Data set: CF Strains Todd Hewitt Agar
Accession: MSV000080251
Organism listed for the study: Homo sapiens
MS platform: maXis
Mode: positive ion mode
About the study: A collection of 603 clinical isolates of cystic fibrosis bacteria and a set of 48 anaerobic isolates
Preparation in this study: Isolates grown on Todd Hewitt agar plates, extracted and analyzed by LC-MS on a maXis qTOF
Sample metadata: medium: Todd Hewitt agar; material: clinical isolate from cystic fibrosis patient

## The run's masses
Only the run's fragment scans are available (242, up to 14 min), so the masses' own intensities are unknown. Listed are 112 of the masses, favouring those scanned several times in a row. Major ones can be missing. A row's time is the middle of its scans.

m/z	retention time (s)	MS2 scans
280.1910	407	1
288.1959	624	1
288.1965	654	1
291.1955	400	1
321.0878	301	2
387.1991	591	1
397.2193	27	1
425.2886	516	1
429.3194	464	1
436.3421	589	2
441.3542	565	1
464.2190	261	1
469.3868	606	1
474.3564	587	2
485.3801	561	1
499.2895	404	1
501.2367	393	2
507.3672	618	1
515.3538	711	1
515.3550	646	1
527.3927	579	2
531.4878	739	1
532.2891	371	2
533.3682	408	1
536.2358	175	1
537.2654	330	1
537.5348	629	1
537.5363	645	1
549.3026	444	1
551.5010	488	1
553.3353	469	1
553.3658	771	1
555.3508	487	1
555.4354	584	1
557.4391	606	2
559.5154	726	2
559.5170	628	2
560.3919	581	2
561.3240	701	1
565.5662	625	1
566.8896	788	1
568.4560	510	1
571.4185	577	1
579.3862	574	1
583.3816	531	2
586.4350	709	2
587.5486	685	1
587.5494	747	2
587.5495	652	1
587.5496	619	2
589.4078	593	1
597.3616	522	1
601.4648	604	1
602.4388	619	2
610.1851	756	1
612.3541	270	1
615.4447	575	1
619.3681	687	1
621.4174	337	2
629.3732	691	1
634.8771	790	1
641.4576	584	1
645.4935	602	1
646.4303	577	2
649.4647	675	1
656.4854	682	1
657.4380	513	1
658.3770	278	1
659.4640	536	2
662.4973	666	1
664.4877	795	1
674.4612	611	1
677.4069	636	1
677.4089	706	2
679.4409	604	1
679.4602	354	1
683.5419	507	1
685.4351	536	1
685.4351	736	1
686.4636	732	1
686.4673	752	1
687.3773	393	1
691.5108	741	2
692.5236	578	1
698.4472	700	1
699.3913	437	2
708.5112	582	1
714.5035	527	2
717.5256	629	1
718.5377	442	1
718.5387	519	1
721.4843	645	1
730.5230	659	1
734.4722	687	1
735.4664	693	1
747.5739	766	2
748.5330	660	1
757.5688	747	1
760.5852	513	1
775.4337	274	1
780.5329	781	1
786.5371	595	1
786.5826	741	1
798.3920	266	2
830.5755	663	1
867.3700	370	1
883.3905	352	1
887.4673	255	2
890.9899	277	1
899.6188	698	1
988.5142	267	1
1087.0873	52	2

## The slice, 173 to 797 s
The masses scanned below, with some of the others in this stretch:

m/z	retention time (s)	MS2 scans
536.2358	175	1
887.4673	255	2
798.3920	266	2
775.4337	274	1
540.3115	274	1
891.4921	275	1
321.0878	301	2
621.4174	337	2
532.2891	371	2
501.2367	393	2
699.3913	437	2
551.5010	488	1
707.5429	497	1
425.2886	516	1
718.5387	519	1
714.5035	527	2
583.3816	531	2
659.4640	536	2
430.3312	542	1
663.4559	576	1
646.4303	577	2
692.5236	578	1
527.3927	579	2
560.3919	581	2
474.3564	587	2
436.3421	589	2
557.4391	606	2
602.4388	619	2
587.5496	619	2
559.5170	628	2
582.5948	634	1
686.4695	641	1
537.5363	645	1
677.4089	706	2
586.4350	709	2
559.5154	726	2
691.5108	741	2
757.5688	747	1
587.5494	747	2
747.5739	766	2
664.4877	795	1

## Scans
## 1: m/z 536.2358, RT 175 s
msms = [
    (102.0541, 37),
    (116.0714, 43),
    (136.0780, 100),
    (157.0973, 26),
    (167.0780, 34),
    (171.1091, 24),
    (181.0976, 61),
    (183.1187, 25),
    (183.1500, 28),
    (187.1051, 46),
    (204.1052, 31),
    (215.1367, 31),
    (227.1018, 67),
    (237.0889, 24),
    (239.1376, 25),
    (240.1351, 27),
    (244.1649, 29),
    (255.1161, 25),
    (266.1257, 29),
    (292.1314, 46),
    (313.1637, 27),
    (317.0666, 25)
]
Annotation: Fragments with one fitting formula: 116.0714 C5H10NO2+, 102.0541 C4H8NO2+. No confident formula. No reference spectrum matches.

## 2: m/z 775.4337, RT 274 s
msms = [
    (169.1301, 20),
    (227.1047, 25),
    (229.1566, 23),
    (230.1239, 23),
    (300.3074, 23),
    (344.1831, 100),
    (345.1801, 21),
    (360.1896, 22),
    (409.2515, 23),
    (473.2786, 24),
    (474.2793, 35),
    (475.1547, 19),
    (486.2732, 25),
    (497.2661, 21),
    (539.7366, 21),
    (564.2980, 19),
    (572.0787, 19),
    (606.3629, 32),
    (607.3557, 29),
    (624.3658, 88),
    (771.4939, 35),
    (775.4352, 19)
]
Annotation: Tentative composition C40H60N6NaO8+. This ion alone may not settle the call.
Peak assignments:
- 775.4352 precursor
- 169.1301 C7H18N2NaO+

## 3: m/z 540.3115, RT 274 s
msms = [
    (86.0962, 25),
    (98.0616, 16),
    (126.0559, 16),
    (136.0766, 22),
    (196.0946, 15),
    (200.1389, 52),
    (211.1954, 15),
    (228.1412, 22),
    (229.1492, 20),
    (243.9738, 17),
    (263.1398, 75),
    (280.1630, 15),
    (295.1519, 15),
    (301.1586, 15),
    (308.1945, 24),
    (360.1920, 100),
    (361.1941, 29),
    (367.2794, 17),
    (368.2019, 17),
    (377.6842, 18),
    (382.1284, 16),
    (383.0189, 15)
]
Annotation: Fragments with one fitting formula: 126.0559 C6H8NO2+, 86.0962 C5H12N+. Possible markers: 86.0962 (leucine or isoleucine immonium). No confident formula. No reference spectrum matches.

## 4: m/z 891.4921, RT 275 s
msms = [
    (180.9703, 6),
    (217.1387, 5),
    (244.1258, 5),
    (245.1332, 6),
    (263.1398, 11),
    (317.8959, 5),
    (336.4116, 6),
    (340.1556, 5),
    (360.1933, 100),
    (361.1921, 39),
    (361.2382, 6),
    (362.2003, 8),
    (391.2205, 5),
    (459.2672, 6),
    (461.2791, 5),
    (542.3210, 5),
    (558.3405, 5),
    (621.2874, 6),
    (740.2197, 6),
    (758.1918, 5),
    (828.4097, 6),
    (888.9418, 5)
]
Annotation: Tentative composition C46H65N8O10+. The selected precursor is its M+2 isotope peak.

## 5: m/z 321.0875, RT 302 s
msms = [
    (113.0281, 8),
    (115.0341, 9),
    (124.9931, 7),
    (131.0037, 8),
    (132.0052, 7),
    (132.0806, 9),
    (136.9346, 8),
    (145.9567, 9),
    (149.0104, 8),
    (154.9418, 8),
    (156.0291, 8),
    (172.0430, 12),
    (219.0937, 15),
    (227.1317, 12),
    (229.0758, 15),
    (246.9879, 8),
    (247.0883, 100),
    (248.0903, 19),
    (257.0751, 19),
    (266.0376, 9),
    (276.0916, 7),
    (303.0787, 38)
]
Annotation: Tentative composition C18H13N2O4+.

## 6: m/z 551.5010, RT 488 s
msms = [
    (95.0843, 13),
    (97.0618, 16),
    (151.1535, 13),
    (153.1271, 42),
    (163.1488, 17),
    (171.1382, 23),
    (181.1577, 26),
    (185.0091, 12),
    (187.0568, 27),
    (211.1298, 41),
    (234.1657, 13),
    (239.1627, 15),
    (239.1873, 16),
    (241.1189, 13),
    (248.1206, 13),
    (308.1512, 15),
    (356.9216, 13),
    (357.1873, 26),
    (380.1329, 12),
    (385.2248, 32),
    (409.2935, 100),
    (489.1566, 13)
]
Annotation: Fragments with one fitting formula: 163.1488 C12H19+. No confident formula. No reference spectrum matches.

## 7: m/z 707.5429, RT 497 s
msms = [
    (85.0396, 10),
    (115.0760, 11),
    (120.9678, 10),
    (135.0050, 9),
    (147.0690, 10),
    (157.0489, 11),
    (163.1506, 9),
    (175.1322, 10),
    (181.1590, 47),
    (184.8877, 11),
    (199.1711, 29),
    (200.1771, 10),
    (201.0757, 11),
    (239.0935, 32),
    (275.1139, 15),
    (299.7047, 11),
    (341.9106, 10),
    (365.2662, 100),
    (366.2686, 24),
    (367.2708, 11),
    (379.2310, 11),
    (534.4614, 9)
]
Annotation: Fragments with one fitting formula: 115.0760 C6H11O2+, 85.0396 C3H5N2O+. No confident formula. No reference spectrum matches.

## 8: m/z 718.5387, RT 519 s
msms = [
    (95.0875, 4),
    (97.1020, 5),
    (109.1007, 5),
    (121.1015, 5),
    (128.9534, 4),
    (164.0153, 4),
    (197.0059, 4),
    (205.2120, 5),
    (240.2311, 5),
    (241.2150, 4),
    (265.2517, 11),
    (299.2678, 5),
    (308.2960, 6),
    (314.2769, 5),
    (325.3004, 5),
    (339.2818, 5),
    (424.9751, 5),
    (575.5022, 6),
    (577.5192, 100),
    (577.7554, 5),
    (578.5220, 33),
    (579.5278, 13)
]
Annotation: Level 3: PE 34:1 | C39H76NO8P | [M+H]+. Sum composition; the individual chains are not resolved.
Peak assignments:
- 577.5192 C37H69O4+
- 575.5022 C37H67O4+
- 308.2960 C20H38NO+
- 265.2517 C18H33O+
- 241.2150 C15H29O2+
- 240.2311 C15H30NO+
- 121.1015 C9H13+
- 109.1007 C8H13+
- 97.1020 C7H13+

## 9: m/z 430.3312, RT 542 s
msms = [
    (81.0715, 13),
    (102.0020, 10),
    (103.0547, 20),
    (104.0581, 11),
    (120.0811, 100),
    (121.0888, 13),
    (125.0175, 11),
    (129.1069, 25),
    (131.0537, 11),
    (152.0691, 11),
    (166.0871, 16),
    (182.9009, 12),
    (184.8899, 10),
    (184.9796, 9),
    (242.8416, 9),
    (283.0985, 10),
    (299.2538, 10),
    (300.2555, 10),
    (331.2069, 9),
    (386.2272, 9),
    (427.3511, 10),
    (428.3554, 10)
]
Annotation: The ion is C27H44NO3+.
Peak assignments:
- 166.0871 C9H12NO2+
- 152.0691 C8H10NO2+
- 120.0811 C8H10N+
- 103.0547 C8H7+

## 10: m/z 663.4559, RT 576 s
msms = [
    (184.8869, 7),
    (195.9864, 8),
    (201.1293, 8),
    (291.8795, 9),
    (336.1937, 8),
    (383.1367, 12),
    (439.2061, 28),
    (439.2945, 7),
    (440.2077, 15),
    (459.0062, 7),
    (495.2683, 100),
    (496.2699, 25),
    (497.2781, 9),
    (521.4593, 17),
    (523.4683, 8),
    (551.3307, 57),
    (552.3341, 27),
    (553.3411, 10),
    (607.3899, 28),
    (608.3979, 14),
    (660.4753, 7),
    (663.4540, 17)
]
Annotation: C42H63O4P, [M+H]+: Tris(2,4-di-tert-butylphenyl)phosphate or an isomer (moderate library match). CC(C)(C)c1ccc(OP(=O)(Oc2ccc(C(C)(C)C)cc2C(C)(C)C)Oc2ccc(C(C)(C)C)cc2C(C)(C)C)c(C(C)(C)C)c1. Compound class: Organic phosphoric acids and derivatives.
Peak assignments:
- 663.4540 precursor
- 607.3899 C38H56O4P+
- 551.3307 C34H48O4P+
- 497.2781 C30H42O4P+
- 495.2683 C30H40O4P+
- 383.1367 C22H24O4P+

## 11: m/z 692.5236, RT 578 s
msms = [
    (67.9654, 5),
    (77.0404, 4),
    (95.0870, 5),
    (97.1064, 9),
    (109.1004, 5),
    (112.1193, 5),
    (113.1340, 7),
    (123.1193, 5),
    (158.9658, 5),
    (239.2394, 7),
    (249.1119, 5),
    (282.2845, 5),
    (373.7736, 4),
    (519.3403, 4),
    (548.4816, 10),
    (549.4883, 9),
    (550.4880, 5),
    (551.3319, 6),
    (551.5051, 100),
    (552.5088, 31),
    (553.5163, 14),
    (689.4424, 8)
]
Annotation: PE 32:0, C37H74NO8P, [M+H]+; phosphatidylethanolamine by its class-specific fragments.
Peak assignments:
- 553.5163 C35H69O4+
- 551.5051 C35H67O4+
- 549.4883 C35H65O4+
- 548.4816 C31H67NO4P+
- 519.3403 C27H52O7P+
- 249.1119 C14H17O4+
- 109.1004 C8H13+

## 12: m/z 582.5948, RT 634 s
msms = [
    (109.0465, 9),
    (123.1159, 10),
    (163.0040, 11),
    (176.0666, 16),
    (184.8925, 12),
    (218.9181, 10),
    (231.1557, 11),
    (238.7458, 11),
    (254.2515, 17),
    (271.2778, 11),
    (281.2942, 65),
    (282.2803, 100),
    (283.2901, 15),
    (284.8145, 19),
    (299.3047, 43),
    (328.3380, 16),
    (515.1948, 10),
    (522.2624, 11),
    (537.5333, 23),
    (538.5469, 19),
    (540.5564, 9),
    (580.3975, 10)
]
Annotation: The ion is C36H76N3O2+. This ion alone may not settle the call.
Peak assignments:
- 537.5333 C34H69N2O2+
- 299.3047 C18H39N2O+
- 282.2803 C18H36NO+
- 281.2942 C18H37N2+
- 123.1159 C9H15+

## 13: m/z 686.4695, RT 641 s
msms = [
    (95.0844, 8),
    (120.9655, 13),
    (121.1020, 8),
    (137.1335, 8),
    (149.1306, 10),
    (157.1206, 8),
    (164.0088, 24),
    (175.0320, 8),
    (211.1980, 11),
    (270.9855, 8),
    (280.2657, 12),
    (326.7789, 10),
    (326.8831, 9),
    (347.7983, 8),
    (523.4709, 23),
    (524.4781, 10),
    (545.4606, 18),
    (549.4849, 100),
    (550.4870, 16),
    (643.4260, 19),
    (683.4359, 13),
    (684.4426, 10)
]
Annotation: Tentatively the lipid PE 30:0 (C35H70NO8P, [M+Na]+). This ion alone may not settle the call.
Peak assignments:
- 643.4260 C33H65NaO8P+
- 549.4849 C33H66NaO4+
- 157.1206 C9H17O2+
- 121.1020 C9H13+
- 95.0844 C7H11+

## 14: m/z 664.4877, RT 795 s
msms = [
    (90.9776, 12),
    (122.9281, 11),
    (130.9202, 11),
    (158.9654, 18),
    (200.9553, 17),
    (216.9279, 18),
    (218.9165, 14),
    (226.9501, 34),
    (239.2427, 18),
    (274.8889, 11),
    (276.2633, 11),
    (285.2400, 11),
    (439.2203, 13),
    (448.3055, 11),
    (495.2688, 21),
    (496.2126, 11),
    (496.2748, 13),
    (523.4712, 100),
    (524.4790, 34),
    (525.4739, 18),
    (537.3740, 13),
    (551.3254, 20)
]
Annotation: Fragments are those of a phosphatidylethanolamine. Mass fits PE 30:0, C35H70NO8P, as [M+H]+. Only the total of carbons and double bonds is known.
Peak assignments:
- 523.4712 C33H63O4+
- 285.2400 C17H33O3+

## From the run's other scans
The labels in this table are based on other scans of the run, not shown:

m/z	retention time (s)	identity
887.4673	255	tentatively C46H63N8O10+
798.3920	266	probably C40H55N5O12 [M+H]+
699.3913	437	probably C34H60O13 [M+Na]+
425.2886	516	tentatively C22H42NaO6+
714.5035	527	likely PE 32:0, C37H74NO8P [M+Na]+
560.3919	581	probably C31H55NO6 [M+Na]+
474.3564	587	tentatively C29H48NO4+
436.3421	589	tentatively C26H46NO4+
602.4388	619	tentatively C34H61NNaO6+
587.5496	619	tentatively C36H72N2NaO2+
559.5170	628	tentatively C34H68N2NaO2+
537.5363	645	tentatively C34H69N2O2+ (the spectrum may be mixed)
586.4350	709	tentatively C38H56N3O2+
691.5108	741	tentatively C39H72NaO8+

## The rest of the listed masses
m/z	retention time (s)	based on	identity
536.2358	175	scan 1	unassigned
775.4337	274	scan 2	tentatively C40H60N6NaO8+
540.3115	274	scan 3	unassigned
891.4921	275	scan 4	perhaps an isotope peak of C46H65N8O10+
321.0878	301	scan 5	tentatively C18H13N2O4+
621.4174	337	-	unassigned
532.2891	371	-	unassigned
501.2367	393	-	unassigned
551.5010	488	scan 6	unassigned
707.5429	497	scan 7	unassigned
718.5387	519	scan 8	PE 34:1, C39H76NO8P [M+H]+
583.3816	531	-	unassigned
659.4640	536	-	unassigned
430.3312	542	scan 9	C27H44NO3+
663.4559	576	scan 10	tentatively Tris(2,4-di-tert-butylphenyl)phosphate or an isomer, C42H63O4P [M+H]+, usually a lab contaminant
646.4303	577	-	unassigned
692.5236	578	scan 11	PE 32:0, C37H74NO8P [M+H]+
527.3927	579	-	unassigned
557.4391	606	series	likely an ethoxylated polymer, one of a series 44.026 Da apart in neutral mass
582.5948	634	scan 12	probably C36H76N3O2+
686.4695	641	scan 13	tentatively PE 30:0, C35H70NO8P [M+Na]+
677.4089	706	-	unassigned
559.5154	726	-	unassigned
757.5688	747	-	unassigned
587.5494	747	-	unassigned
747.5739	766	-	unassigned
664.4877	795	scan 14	PE 30:0, C35H70NO8P [M+H]+